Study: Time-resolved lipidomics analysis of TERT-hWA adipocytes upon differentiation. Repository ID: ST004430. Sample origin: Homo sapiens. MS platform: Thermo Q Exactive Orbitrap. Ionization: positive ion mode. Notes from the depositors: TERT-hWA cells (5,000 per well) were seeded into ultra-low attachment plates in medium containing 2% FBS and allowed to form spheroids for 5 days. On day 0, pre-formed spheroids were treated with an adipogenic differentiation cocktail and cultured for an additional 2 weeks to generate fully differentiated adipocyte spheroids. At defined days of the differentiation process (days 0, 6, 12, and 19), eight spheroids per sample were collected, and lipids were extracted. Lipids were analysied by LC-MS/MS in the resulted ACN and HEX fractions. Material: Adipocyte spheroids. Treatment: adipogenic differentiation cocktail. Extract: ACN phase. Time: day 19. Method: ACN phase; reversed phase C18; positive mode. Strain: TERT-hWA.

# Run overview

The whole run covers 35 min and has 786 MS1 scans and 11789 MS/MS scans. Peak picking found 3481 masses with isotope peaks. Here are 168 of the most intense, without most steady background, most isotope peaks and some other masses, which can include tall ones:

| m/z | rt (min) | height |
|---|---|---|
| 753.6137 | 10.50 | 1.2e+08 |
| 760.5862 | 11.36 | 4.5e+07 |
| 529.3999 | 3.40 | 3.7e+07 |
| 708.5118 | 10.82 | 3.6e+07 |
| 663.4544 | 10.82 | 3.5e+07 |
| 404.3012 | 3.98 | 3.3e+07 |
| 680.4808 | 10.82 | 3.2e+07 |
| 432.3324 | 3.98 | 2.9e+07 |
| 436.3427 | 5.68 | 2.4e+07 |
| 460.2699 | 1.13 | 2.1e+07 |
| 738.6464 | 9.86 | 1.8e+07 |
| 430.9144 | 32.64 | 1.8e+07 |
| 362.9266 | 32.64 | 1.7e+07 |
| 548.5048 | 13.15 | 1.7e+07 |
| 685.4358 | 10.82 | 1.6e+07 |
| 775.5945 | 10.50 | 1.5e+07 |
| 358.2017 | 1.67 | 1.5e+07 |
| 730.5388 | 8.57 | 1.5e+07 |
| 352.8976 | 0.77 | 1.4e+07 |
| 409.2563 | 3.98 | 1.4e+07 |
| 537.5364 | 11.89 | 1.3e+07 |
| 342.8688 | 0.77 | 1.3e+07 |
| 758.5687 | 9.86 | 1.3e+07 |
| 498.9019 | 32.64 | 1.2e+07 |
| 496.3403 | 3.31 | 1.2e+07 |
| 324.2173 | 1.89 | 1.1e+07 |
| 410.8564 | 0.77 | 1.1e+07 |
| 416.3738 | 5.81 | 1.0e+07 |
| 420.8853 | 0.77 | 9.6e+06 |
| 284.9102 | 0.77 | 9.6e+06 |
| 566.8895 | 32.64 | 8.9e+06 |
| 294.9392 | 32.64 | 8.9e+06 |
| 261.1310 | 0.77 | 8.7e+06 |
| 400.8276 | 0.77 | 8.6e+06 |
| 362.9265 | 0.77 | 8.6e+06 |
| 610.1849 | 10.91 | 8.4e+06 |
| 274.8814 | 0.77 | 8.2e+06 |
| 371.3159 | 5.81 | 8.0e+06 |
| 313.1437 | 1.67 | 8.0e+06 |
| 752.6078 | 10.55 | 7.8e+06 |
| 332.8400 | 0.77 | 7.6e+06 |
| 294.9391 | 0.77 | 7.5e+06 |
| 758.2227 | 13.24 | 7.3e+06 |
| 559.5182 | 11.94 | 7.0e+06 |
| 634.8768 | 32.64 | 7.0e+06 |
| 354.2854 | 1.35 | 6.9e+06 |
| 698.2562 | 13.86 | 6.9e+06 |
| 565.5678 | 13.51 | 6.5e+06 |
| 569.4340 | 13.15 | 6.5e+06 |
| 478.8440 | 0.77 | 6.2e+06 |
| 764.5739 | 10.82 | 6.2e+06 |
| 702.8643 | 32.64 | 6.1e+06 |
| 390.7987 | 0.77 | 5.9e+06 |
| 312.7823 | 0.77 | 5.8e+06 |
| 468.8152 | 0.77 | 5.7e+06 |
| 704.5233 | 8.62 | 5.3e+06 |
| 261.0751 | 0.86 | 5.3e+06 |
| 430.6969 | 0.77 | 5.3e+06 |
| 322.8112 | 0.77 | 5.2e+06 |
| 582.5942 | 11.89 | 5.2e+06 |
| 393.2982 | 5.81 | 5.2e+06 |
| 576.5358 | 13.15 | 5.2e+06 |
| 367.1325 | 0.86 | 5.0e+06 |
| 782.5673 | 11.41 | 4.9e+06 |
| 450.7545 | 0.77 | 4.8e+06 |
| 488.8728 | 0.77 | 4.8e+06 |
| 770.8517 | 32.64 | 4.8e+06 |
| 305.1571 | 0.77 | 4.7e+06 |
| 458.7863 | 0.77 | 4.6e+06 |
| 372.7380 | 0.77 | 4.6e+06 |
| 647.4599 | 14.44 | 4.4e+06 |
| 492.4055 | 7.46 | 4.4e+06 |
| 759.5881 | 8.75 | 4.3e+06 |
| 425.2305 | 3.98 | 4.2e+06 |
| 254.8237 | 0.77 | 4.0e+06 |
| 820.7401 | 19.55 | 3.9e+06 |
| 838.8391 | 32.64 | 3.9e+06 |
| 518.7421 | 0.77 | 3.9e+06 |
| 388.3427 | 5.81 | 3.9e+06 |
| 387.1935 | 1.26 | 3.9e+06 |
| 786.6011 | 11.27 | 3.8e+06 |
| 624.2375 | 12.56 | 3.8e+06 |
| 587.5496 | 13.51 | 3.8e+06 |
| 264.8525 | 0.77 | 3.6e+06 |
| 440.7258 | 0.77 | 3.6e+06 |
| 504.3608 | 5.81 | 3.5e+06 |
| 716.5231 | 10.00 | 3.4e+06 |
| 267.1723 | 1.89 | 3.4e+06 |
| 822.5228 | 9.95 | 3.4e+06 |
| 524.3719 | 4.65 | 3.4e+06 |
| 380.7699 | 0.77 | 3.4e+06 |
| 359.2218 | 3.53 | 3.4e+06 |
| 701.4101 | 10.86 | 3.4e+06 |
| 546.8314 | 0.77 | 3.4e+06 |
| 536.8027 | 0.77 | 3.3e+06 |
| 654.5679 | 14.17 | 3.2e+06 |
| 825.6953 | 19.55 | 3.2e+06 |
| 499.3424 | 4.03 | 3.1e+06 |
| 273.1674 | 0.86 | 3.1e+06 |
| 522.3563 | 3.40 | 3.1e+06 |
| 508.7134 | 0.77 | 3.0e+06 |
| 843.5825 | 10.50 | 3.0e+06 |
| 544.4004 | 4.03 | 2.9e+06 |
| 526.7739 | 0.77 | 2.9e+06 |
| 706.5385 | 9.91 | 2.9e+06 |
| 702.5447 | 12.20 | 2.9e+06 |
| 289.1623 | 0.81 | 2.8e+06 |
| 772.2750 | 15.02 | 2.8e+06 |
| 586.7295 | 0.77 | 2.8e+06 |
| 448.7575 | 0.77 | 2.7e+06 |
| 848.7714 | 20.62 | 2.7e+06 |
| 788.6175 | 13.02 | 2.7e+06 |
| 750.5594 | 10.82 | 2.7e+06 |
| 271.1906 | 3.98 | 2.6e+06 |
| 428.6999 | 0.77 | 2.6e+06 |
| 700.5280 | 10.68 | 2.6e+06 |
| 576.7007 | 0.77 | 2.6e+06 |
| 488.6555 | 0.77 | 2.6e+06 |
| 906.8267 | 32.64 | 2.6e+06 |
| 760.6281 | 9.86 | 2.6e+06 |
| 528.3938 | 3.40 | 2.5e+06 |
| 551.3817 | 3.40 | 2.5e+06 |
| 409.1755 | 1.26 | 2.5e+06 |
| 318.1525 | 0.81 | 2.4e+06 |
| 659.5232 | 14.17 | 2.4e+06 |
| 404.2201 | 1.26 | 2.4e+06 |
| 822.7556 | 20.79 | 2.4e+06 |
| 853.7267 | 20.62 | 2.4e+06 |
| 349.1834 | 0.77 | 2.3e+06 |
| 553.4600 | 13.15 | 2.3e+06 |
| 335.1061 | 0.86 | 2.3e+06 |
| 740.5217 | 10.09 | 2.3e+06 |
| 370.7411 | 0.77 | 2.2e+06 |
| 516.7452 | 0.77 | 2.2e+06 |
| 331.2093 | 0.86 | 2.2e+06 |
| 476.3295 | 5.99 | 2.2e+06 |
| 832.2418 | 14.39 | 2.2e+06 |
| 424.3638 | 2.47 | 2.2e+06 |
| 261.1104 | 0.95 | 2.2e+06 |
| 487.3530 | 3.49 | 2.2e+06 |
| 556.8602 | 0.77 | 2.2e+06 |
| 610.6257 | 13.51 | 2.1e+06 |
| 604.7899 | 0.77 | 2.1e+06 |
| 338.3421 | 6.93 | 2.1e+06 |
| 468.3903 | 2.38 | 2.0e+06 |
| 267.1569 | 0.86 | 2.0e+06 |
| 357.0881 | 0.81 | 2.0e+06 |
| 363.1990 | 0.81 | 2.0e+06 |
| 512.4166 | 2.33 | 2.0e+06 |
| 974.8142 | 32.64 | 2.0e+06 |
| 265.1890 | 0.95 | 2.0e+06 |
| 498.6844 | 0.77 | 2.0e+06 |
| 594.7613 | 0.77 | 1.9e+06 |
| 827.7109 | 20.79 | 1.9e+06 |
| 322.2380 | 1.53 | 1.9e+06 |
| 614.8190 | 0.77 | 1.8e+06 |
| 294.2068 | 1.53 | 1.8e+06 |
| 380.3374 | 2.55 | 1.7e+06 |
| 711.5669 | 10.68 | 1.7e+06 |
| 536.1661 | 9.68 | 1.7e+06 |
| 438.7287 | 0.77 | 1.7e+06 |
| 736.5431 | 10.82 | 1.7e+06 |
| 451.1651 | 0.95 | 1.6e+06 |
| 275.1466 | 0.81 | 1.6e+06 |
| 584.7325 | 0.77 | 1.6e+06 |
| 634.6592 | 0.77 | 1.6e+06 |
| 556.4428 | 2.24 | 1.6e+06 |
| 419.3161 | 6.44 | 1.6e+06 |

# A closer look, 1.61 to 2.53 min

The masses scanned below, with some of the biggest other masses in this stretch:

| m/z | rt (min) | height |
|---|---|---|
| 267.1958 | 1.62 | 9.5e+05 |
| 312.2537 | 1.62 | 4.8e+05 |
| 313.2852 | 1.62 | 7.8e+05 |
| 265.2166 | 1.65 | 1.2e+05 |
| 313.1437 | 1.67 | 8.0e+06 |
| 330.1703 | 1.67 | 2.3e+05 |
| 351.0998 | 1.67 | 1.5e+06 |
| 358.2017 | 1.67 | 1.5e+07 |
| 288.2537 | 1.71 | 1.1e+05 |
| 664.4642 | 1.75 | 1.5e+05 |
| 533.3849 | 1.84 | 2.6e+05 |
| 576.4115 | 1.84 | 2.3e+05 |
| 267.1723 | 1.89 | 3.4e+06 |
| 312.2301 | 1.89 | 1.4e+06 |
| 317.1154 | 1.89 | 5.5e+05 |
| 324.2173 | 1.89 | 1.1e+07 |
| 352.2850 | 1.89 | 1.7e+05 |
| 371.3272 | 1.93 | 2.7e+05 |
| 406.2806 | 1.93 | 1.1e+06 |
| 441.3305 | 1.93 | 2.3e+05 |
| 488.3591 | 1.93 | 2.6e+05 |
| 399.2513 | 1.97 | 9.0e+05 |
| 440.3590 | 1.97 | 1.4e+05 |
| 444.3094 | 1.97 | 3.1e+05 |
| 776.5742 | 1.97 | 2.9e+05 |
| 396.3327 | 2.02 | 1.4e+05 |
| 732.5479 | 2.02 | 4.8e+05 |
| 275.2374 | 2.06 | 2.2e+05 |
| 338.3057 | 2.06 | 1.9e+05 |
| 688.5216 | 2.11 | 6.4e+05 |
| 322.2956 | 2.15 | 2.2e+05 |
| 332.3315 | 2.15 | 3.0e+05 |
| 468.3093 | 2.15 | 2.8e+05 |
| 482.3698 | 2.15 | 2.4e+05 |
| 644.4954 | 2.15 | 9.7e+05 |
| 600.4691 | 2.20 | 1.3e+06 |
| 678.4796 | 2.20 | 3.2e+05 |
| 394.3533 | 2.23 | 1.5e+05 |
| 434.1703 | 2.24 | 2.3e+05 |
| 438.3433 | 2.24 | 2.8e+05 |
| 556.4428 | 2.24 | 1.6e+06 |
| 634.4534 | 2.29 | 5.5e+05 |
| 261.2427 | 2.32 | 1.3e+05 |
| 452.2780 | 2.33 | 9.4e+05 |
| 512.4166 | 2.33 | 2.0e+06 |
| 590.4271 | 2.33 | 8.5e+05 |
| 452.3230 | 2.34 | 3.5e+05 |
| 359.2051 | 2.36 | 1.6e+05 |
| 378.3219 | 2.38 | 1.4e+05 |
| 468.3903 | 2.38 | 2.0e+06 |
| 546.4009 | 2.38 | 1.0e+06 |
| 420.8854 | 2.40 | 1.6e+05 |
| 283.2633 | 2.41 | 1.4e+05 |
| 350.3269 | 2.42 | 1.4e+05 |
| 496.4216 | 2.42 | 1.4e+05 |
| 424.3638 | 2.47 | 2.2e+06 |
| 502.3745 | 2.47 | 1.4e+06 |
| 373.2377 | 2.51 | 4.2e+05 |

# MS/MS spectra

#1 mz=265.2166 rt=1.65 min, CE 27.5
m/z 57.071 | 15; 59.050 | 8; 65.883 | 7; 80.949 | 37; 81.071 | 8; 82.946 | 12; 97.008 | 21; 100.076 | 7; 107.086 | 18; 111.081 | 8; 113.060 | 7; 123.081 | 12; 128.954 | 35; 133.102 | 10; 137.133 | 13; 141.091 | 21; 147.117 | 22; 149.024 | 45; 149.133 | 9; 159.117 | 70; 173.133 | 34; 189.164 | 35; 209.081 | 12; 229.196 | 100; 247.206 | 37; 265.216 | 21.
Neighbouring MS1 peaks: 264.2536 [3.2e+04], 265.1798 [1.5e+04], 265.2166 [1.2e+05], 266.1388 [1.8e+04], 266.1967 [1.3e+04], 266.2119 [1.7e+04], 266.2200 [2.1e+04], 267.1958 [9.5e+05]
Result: The ion is C17H29O2+.
Fragment ions: m/z 57.071 C4H9+ | m/z 59.050 C3H7O+ | m/z 81.071 C6H9+ | m/z 107.086 C8H11+ | m/z 111.081 C7H11O+ | m/z 113.060 C6H9O2+ | m/z 123.081 C8H11O+ | m/z 133.102 C10H13+ | m/z 137.133 C10H17+ | m/z 141.091 C8H13O2+ | m/z 147.117 C11H15+ | m/z 149.133 C11H17+ | m/z 189.164 C14H21+ (C3H8O2 lost) | m/z 229.196 C17H25+ (2 H2O lost) | m/z 247.206 C17H27O+ (H2O lost) | m/z 265.216 precursor

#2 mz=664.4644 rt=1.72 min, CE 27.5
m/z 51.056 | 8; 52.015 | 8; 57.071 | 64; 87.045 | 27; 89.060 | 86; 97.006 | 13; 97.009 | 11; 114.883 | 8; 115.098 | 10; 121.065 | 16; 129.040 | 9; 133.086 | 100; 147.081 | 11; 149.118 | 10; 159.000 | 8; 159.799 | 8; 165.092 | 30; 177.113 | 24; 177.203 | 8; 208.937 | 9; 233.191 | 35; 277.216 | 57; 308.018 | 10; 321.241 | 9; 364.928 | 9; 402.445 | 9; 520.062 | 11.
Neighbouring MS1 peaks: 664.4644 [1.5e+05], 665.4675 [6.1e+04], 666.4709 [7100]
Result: C34H66NO11+; most likely C34H62O11 as [M+NH4]+. No structure assigned.
Fragment ions: m/z 57.071 C4H9+ | m/z 87.045 C4H7O2+ | m/z 89.060 C4H9O2+ | m/z 121.065 C8H9O+ | m/z 133.086 C6H13O3+ | m/z 147.081 C10H11O+ | m/z 149.118 C7H17O3+ | m/z 165.092 C10H13O2+ | m/z 177.113 C8H17O4+ | m/z 233.191 C16H25O+ | m/z 277.216 C18H29O2+
Chance of each structure for C34H62O11 [M+NH4]+: 0.48 Oxtoxynol-10, CC(C)(C)CC(C)(C)c1ccc(OCCOCCOCCOCCOCCOCCOCCOCCOCCOCCO)cc1 | 0.10 CCCCCCCCc1ccc(OCCOCCOCCOCCOCCOCCOCCOCCOCCOCCO)cc1 | 0.42 not listed

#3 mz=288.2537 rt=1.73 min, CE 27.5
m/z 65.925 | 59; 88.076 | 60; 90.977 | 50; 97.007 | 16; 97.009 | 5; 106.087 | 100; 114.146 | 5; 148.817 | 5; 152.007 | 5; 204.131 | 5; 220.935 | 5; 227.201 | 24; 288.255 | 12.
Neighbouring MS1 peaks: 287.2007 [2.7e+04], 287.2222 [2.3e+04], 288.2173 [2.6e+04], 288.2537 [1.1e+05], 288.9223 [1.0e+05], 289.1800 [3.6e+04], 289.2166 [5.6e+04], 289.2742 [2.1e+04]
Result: Lauryl diethanolamide, CCCCCCCCCCCC(=O)N(CCO)CCO or a close isomer (C16H33NO3, [M+H]+). Likely class: Fatty Acyls.
Fragment ions: m/z 88.076 C4H10NO+ | m/z 106.087 C4H12NO2+ | m/z 227.201 C14H27O2+ (C2H7NO lost) | m/z 288.255 precursor

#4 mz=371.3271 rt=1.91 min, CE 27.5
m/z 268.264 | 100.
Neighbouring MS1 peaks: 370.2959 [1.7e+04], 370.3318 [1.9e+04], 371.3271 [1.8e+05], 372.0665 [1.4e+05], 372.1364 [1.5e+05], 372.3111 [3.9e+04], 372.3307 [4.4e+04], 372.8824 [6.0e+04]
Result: The ion is C21H43N2O3+.
Fragment ions: m/z 268.264 C17H34NO+

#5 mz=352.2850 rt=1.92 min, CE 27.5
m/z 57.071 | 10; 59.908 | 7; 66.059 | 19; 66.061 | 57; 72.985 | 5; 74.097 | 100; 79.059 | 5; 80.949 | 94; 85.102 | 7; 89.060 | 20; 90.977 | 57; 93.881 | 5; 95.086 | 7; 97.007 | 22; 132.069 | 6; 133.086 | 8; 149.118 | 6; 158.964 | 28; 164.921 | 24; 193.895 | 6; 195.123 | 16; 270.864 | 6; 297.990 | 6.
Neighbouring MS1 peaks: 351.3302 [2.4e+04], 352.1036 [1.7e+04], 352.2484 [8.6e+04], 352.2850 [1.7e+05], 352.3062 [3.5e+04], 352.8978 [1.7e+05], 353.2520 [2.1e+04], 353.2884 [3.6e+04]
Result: Small ions: 149.118 C7H17O3+, 133.086 C6H13O3+, 95.086 C7H11+, 89.060 C4H9O2+. No formula scored well. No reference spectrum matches. The spectrum may be mixed.

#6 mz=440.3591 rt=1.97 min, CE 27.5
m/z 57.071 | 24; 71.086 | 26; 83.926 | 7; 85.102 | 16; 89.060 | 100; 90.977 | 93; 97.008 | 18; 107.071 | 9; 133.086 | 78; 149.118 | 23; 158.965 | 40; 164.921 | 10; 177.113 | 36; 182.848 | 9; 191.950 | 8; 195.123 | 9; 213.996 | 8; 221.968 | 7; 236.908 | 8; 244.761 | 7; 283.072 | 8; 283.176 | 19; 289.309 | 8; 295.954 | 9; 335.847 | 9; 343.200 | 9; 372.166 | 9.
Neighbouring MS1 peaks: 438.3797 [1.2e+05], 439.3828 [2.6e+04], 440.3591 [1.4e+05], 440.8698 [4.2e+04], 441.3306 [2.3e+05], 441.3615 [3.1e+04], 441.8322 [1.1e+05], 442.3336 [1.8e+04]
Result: Tentatively CCCCCCCCCCOCCOCCOCCOCCOCCOCCO or a related isomer (C22H46O7, [M+NH4]+). Likely class: Organooxygen compounds.
Fragment ions: m/z 57.071 C4H9+ | m/z 71.086 C5H11+ | m/z 85.102 C6H13+ | m/z 89.060 C4H9O2+ | m/z 107.071 C4H11O3+ | m/z 133.086 C6H13O3+ | m/z 149.118 C7H17O3+ | m/z 177.113 C8H17O4+ | m/z 195.123 C8H19O5+ | m/z 283.176 C12H27O7+

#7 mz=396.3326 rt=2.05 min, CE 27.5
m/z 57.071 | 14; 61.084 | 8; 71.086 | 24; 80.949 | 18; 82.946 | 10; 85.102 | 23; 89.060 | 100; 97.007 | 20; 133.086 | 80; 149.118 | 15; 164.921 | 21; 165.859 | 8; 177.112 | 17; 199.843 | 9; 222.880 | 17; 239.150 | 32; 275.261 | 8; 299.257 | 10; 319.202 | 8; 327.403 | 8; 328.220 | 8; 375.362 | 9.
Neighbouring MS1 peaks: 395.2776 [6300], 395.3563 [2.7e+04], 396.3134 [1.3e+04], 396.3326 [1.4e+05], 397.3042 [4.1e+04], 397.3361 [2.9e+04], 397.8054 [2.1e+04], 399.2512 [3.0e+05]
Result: C20H46NO6+; most likely C20H42O6 as [M+NH4]+. No structure assigned. Likely class: Organooxygen compounds.
Fragment ions: m/z 57.071 C4H9+ | m/z 71.086 C5H11+ | m/z 85.102 C6H13+ | m/z 89.060 C4H9O2+ | m/z 133.086 C6H13O3+ | m/z 149.118 C7H17O3+ | m/z 177.112 C8H17O4+ | m/z 239.150 C10H23O6+
Chance of each structure for C20H42O6 [M+NH4]+: 0.21 2-[2-[2-[2-(2-decoxyethoxy)ethoxy]ethoxy]ethoxy]ethanol, CCCCCCCCCCOCCOCCOCCOCCOCCO | 0.09 CCCCCCCCC(C)OCCOCCOCCOCCOCCO | 0.70 not listed

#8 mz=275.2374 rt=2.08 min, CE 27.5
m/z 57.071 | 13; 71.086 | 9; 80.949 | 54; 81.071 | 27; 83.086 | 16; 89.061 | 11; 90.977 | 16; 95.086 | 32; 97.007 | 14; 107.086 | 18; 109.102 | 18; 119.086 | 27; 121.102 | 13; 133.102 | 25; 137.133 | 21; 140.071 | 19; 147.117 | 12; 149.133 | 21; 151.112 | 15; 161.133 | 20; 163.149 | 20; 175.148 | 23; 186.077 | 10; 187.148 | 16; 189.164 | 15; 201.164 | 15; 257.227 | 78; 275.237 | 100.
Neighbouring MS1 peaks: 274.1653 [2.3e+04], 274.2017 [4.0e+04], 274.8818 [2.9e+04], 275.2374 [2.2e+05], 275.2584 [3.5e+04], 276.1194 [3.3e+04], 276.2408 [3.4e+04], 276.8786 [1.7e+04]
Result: The ion is C19H31O+.
Fragment ions: m/z 57.071 C4H9+ | m/z 71.086 C5H11+ | m/z 81.071 C6H9+ | m/z 83.086 C6H11+ | m/z 95.086 C7H11+ | m/z 107.086 C8H11+ | m/z 109.102 C8H13+ | m/z 119.086 C9H11+ | m/z 121.102 C9H13+ | m/z 133.102 C10H13+ | m/z 137.133 C10H17+ | m/z 147.117 C11H15+ | m/z 149.133 C11H17+ | m/z 151.112 C10H15O+ | m/z 161.133 C12H17+ | m/z 163.149 C12H19+ | m/z 175.148 C13H19+ | m/z 187.148 C14H19+ (C5H12O lost) | m/z 189.164 C14H21+ (C5H10O lost) | m/z 201.164 C15H21+ (C4H10O lost) | m/z 257.227 C19H29+ (H2O lost) | m/z 275.237 precursor

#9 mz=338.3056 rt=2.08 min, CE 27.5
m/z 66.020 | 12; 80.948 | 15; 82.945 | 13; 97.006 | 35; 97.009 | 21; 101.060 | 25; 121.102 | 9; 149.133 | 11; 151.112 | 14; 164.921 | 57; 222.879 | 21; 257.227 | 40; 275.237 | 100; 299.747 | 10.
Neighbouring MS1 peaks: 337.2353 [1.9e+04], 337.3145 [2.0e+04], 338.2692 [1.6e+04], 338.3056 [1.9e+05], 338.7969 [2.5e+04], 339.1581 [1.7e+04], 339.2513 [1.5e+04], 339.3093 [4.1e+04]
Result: Tentative composition C21H40NO2+.
Fragment ions: m/z 101.060 C5H9O2+ | m/z 121.102 C9H13+ | m/z 149.133 C11H17+ | m/z 151.112 C10H15O+ | m/z 257.227 C19H29+ | m/z 275.237 C19H31O+

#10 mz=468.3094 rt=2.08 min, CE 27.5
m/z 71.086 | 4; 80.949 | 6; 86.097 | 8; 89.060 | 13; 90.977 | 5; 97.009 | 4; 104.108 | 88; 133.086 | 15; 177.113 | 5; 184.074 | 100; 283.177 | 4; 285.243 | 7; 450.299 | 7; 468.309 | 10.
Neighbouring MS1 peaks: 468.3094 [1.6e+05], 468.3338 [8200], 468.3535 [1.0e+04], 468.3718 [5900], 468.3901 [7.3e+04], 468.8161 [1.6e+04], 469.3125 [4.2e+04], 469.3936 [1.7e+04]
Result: LPC 14:0, C22H46NO7P, [M+H]+; lysophosphatidylcholine by its class-specific fragments.
Fragment ions: m/z 86.097 C5H12N+ | m/z 89.060 C4H9O2+ | m/z 104.108 C5H14NO+ | m/z 133.086 C6H13O3+ | m/z 177.113 C8H17O4+ | m/z 184.074 C5H15NO4P+ | m/z 285.243 C17H33O3+ | m/z 450.299 C22H45NO6P+ (H2O lost) | m/z 468.309 precursor

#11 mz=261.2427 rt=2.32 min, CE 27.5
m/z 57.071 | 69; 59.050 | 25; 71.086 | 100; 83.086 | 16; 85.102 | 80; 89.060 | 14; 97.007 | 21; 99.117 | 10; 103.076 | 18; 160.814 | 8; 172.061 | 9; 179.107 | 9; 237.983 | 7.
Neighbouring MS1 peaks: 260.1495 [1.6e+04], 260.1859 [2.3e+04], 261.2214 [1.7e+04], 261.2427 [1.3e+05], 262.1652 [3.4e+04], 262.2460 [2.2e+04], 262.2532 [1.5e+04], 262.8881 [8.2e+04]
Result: C15H33O3+; most likely C15H32O3 as [M+H]+. No structure assigned. Likely class: Organooxygen compounds.
Fragment ions: m/z 57.071 C4H9+ | m/z 59.050 C3H7O+ | m/z 71.086 C5H11+ | m/z 83.086 C6H11+ | m/z 85.102 C6H13+ | m/z 99.117 C7H15+ | m/z 103.076 C5H11O2+
Chance of each structure for C15H32O3 [M+H]+: 0.08 2-(2-undecoxyethoxy)ethanol, CCCCCCCCCCCOCCOCCO | 0.06 1-[2-(2-methoxyethoxy)ethoxy]decane, CCCCCCCCCCOCCOCCOC | 0.04 2-(1-decoxypropan-2-yloxy)ethanol, CCCCCCCCCCOCC(C)OCCO | 0.03 CCCCCCCCCCOCCOCC(C)O (in silico) | 0.79 not listed

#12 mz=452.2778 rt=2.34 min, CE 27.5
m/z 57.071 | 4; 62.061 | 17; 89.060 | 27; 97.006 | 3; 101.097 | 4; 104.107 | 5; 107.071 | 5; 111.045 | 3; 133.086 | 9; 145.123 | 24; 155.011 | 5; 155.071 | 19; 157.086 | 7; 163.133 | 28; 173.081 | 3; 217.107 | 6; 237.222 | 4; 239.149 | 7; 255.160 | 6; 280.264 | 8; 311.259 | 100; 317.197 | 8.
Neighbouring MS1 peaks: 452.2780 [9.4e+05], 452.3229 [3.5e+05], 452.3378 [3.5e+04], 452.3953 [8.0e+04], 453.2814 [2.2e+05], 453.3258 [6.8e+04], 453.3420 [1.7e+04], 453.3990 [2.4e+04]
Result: Level 3: LPE 16:1 | C21H42NO7P | [M+H]+.
Fragment ions: m/z 62.061 C2H8NO+ | m/z 89.060 C4H9O2+ | m/z 107.071 C4H11O3+ | m/z 133.086 C6H13O3+ | m/z 145.123 C8H17O2+ | m/z 155.011 C3H8O5P+ | m/z 155.071 C8H11O3+ | m/z 157.086 C8H13O3+ | m/z 163.133 C8H19O3+ | m/z 255.160 C14H23O4+ | m/z 280.264 C18H34NO+ | m/z 311.259 C19H35O3+

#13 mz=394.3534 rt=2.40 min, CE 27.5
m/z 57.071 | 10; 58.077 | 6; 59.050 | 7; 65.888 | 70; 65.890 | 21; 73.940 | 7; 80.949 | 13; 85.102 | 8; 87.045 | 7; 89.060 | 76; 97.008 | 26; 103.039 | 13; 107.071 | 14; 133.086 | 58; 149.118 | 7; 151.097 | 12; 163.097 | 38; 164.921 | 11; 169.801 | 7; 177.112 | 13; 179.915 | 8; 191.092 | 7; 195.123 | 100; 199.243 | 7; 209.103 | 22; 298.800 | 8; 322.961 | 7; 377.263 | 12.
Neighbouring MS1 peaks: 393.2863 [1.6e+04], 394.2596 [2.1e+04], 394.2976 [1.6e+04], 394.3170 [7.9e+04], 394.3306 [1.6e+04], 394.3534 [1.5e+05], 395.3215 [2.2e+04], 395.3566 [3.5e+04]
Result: Tentative composition C21H48NO5+.
Fragment ions: m/z 57.071 C4H9+ | m/z 59.050 C3H7O+ | m/z 85.102 C6H13+ | m/z 87.045 C4H7O2+ | m/z 103.039 C4H7O3+ | m/z 107.071 C4H11O3+ | m/z 149.118 C7H17O3+ | m/z 151.097 C6H15O4+ | m/z 163.097 C7H15O4+ | m/z 195.123 C8H19O5+ | m/z 199.243 C14H31+
Chance of each structure for C21H44O5 [M+NH4]+: 0.38 2-[2-[2-(2-tridecoxyethoxy)ethoxy]ethoxy]ethanol, CCCCCCCCCCCCCOCCOCCOCCOCCO | 0.62 not listed

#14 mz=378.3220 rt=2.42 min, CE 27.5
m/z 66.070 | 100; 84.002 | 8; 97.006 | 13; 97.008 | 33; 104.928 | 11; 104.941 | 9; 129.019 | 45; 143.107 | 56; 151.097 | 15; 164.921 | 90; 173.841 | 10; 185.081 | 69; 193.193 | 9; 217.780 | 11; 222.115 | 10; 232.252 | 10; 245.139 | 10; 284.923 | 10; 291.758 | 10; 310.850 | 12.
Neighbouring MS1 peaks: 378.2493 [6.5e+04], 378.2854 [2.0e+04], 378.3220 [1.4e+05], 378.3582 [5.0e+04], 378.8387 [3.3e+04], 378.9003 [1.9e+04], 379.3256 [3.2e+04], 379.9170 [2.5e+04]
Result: Tentative composition C20H44NO5+. This spectrum alone may not be enough to confirm it. Some main peaks are unassigned, so the spectrum may be mixed. The spectrum may be mixed.

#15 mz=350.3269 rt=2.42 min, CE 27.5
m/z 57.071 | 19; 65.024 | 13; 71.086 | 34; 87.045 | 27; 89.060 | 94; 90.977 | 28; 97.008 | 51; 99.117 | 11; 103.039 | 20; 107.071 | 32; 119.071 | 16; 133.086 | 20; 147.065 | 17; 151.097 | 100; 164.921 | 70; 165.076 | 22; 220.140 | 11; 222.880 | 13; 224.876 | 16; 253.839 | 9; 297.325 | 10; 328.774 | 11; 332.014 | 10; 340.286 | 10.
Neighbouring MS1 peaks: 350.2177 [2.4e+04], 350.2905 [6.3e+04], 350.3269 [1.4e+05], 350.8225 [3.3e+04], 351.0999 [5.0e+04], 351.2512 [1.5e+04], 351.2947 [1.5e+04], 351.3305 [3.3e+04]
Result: C19H44NO4+; most likely C19H40O4 as [M+NH4]+. No structure assigned. Likely class: Organooxygen compounds. The spectrum may be mixed.
Fragment ions: m/z 57.071 C4H9+ | m/z 65.024 CH5O3+ | m/z 71.086 C5H11+ | m/z 87.045 C4H7O2+ | m/z 99.117 C7H15+ | m/z 103.039 C4H7O3+ | m/z 107.071 C4H11O3+ | m/z 119.071 C5H11O3+ | m/z 151.097 C6H15O4+
Chance of each structure for C19H40O4 [M+NH4]+: 0.49 2-[2-(2-tridecoxyethoxy)ethoxy]ethanol, CCCCCCCCCCCCCOCCOCCOCCO | 0.05 2-[2-(2-tridecan-2-yloxyethoxy)ethoxy]ethanol, CCCCCCCCCCCC(C)OCCOCCOCCO | 0.46 not listed

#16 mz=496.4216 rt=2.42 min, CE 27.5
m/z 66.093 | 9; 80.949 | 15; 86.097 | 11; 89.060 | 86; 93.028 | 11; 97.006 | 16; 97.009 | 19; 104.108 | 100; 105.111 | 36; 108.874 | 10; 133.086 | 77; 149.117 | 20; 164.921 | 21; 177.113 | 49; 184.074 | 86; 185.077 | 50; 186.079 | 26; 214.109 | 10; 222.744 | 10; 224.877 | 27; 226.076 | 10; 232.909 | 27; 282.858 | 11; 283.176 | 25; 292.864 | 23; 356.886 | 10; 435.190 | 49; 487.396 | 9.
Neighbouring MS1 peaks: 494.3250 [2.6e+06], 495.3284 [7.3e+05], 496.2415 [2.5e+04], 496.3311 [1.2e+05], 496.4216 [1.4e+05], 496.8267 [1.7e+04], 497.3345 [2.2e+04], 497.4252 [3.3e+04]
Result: Small ions: 149.117 C7H17O3+, 133.086 C6H13O3+, 104.108 C5H14NO+, 89.060 C4H9O2+, 86.097 C5H12N+. No formula scored well. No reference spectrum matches. The spectrum may be mixed.

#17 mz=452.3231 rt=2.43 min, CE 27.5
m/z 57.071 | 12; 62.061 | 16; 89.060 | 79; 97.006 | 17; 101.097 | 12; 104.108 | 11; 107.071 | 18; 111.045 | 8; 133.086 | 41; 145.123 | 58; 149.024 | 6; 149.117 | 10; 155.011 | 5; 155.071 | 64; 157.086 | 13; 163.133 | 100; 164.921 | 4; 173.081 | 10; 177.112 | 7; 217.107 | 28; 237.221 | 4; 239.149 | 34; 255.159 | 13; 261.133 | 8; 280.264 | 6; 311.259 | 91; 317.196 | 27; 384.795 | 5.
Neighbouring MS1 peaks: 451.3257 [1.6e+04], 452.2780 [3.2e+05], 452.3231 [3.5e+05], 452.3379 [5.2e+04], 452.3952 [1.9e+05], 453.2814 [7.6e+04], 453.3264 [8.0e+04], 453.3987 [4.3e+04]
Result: [M+NH4]+ of C22H42O8; probably Bis[2-(2-butoxyethoxy)ethyl] hexandioate, CCCCOCCOCCOC(=O)CCCCC(=O)OCCOCCOCCCC or a near isomer. The spectrum may be mixed.
Fragment ions: m/z 57.071 C4H9+ | m/z 89.060 C4H9O2+ | m/z 101.097 C6H13O+ | m/z 107.071 C4H11O3+ | m/z 111.045 C6H7O2+ | m/z 133.086 C6H13O3+ | m/z 145.123 C8H17O2+ | m/z 149.024 C8H5O3+ | m/z 149.117 C7H17O3+ | m/z 155.071 C8H11O3+ | m/z 157.086 C8H13O3+ | m/z 163.133 C8H19O3+ | m/z 173.081 C8H13O4+ | m/z 177.112 C8H17O4+ | m/z 217.107 C10H17O5+ | m/z 239.149 C10H23O6+ | m/z 311.259 C19H35O3+
Chance of each structure for C22H42O8 [M+NH4]+: 0.48 Bis[2-(2-butoxyethoxy)ethyl] hexandioate, CCCCOCCOCCOC(=O)CCCCC(=O)OCCOCCOCCCC | 0.03 bis[2-(2-butoxyethoxy)ethyl] 2-propylpropanedioate, CCCCOCCOCCOC(=O)C(CCC)C(=O)OCCOCCOCCCC | 0.49 not listed

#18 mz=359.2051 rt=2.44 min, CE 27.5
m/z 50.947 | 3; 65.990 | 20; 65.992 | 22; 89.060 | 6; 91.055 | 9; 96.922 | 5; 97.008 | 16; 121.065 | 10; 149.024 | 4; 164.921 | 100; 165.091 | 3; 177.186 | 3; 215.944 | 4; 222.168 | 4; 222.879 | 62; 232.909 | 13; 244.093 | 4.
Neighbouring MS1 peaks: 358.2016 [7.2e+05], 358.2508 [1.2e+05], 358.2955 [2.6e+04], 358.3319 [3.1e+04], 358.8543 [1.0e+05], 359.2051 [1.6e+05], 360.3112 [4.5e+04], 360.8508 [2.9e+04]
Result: The ion is C21H28NO4+. The selected precursor is its M+1 isotope peak. The spectrum may be mixed.

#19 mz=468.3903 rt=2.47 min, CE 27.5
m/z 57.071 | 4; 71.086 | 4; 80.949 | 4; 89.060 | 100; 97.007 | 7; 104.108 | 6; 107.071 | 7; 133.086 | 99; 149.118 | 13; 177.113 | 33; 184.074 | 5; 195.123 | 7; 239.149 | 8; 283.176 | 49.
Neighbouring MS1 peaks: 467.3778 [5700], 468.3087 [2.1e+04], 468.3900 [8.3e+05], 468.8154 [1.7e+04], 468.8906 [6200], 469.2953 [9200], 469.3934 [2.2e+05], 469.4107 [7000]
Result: C24H54NO7+; most likely C24H50O7 as [M+NH4]+. No structure assigned. Likely class: Organooxygen compounds.
Fragment ions: m/z 107.071 C4H11O3+ | m/z 149.118 C7H17O3+ | m/z 195.123 C8H19O5+ | m/z 239.149 C10H23O6+ | m/z 283.176 C12H27O7+
Chance of each structure for C24H50O7 [M+NH4]+: 0.19 Hexaethylene glycol monododecyl ether, CCCCCCCCCCCCOCCOCCOCCOCCOCCOCCO | 0.81 not listed

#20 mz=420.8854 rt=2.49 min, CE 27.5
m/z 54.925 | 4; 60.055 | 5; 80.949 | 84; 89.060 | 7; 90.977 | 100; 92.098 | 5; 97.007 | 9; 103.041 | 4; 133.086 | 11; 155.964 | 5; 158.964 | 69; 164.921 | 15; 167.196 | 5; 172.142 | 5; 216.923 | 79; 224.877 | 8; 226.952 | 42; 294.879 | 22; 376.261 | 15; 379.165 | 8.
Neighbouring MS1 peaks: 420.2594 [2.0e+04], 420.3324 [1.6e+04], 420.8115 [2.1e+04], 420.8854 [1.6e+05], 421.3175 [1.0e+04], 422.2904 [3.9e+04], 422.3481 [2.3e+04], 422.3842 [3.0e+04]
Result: Likely inorganic or metal-containing ion.

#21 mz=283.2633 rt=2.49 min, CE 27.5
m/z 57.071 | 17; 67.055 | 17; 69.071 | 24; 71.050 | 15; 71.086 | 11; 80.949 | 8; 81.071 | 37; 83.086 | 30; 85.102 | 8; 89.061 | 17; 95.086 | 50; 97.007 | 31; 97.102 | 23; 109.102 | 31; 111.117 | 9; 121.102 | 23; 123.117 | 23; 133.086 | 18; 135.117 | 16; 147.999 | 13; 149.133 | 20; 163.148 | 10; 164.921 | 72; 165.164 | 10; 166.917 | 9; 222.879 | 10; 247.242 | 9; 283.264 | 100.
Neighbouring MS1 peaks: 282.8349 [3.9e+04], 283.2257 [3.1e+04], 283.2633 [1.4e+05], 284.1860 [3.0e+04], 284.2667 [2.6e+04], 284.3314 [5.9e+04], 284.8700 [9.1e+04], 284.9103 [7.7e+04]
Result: C18H35O2+; most likely C18H34O2 as [M+H]+. No structure assigned.
Fragment ions: m/z 57.071 C4H9+ | m/z 67.055 C5H7+ | m/z 69.071 C5H9+ | m/z 71.050 C4H7O+ | m/z 71.086 C5H11+ | m/z 81.071 C6H9+ | m/z 83.086 C6H11+ | m/z 85.102 C6H13+ | m/z 95.086 C7H11+ | m/z 97.102 C7H13+ | m/z 109.102 C8H13+ | m/z 111.117 C8H15+ | m/z 121.102 C9H13+ | m/z 123.117 C9H15+ | m/z 135.117 C10H15+ | m/z 149.133 C11H17+ | m/z 165.164 C12H21+ | m/z 247.242 C18H31+ (2 H2O lost) | m/z 283.264 precursor

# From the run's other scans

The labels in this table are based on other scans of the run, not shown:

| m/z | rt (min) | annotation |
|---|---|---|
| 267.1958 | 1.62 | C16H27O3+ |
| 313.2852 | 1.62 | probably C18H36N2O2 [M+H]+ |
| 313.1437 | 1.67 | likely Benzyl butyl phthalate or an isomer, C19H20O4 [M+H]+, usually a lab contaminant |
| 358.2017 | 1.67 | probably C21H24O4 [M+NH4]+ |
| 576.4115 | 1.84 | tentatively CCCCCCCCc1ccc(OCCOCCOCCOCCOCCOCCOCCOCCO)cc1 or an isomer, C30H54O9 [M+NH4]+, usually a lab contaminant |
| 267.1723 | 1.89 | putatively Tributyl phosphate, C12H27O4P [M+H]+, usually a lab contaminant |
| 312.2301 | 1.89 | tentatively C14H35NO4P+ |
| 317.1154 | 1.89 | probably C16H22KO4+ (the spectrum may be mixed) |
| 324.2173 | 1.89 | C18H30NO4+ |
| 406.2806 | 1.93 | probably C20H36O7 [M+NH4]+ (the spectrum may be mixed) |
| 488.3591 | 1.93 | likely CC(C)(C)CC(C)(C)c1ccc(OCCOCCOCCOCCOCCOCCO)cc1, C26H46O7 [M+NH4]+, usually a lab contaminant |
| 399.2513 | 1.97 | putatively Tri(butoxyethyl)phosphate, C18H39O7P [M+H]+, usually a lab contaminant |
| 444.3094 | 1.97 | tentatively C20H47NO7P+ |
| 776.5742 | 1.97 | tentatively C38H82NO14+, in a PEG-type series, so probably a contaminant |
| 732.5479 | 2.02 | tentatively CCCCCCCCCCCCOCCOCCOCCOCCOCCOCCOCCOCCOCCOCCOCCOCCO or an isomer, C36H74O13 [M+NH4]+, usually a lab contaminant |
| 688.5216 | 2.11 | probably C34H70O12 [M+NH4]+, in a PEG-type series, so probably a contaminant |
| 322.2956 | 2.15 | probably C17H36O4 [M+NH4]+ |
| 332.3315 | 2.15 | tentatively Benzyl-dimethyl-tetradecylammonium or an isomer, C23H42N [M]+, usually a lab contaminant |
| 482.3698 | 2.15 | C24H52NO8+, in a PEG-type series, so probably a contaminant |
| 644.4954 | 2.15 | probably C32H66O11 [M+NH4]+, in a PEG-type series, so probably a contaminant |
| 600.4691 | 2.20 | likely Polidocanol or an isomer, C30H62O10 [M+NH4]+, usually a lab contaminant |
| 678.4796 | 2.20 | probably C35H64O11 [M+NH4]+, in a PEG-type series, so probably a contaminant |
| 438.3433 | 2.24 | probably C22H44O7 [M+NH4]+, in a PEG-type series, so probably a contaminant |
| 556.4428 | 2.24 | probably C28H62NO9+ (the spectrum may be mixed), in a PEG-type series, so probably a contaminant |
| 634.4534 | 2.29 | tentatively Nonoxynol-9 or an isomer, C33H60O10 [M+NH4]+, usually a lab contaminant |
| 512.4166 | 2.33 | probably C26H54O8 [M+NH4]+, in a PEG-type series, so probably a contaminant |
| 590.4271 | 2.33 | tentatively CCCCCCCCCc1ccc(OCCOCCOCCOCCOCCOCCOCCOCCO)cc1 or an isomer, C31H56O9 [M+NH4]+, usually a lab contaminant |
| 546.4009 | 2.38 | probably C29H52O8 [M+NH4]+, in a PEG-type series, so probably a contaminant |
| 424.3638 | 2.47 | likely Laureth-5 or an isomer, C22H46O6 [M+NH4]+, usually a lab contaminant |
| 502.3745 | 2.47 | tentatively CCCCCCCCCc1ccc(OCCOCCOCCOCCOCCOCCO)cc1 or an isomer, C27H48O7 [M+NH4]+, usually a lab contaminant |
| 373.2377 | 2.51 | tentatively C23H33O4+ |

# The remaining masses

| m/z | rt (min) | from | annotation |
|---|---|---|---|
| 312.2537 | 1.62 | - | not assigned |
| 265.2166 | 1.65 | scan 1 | C17H29O2+ |
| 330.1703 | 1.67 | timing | probably [M+NH4]+ of the molecule that gives 313.1437 (likely Benzyl butyl phthalate or an isomer), usually a lab contaminant |
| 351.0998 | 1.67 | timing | probably [M+K]+ of the molecule that gives 313.1437 (likely Benzyl butyl phthalate or an isomer), usually a lab contaminant |
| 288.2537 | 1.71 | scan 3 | Lauryl diethanolamide or an isomer, C16H33NO3 [M+H]+, usually a lab contaminant |
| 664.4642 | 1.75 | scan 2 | probably C34H62O11 [M+NH4]+, in a PEG-type series, so probably a contaminant |
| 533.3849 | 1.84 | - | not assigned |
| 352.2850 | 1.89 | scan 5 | not assigned |
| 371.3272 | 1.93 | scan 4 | C21H43N2O3+ |
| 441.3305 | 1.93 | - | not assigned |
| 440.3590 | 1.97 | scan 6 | tentatively CCCCCCCCCCOCCOCCOCCOCCOCCOCCO or an isomer, C22H46O7 [M+NH4]+, usually a lab contaminant |
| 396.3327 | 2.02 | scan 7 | probably C20H42O6 [M+NH4]+ |
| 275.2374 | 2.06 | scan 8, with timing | C19H31O+, probably an in-source fragment of the molecule that gives 338.3057 (tentatively C21H40NO2+) |
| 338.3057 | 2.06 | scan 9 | tentatively C21H40NO2+ |
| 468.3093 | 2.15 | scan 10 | LPC 14:0, C22H46NO7P [M+H]+ |
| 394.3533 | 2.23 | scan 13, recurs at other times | tentatively C21H48NO5+ (perhaps background, or a peak's tail) |
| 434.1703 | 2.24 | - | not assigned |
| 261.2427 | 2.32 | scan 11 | probably C15H32O3 [M+H]+ |
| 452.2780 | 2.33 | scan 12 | LPE 16:1, C21H42NO7P [M+H]+ |
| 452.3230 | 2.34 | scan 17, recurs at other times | likely Bis[2-(2-butoxyethoxy)ethyl] hexandioate or an isomer, C22H42O8 [M+NH4]+ (the spectrum may be mixed), usually a lab contaminant (perhaps background, or a peak's tail) |
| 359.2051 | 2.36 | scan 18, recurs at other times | perhaps an isotope peak of C21H28NO4+ (perhaps background, or a peak's tail) |
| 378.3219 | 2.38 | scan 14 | tentatively C20H44NO5+ (the spectrum may be mixed) |
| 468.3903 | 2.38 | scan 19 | probably C24H50O7 [M+NH4]+, in a PEG-type series, so probably a contaminant |
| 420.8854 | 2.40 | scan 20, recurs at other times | probably an inorganic or metal-containing ion (perhaps background, or a peak's tail) |
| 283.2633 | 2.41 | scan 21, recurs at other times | probably C18H34O2 [M+H]+ (perhaps background, or a peak's tail) |
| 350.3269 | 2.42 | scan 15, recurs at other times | probably C19H40O4 [M+NH4]+ (the spectrum may be mixed) (perhaps background, or a peak's tail) |
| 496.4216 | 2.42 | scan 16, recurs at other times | not assigned (perhaps background, or a peak's tail) |

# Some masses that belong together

- At 1.67 min, 3 masses probably come from one molecule, likely Benzyl butyl phthalate or an isomer (C19H20O4), usually a lab contaminant: 313.1437 [M+H]+, 330.1703 [M+NH4]+ and 351.0998 [M+K]+.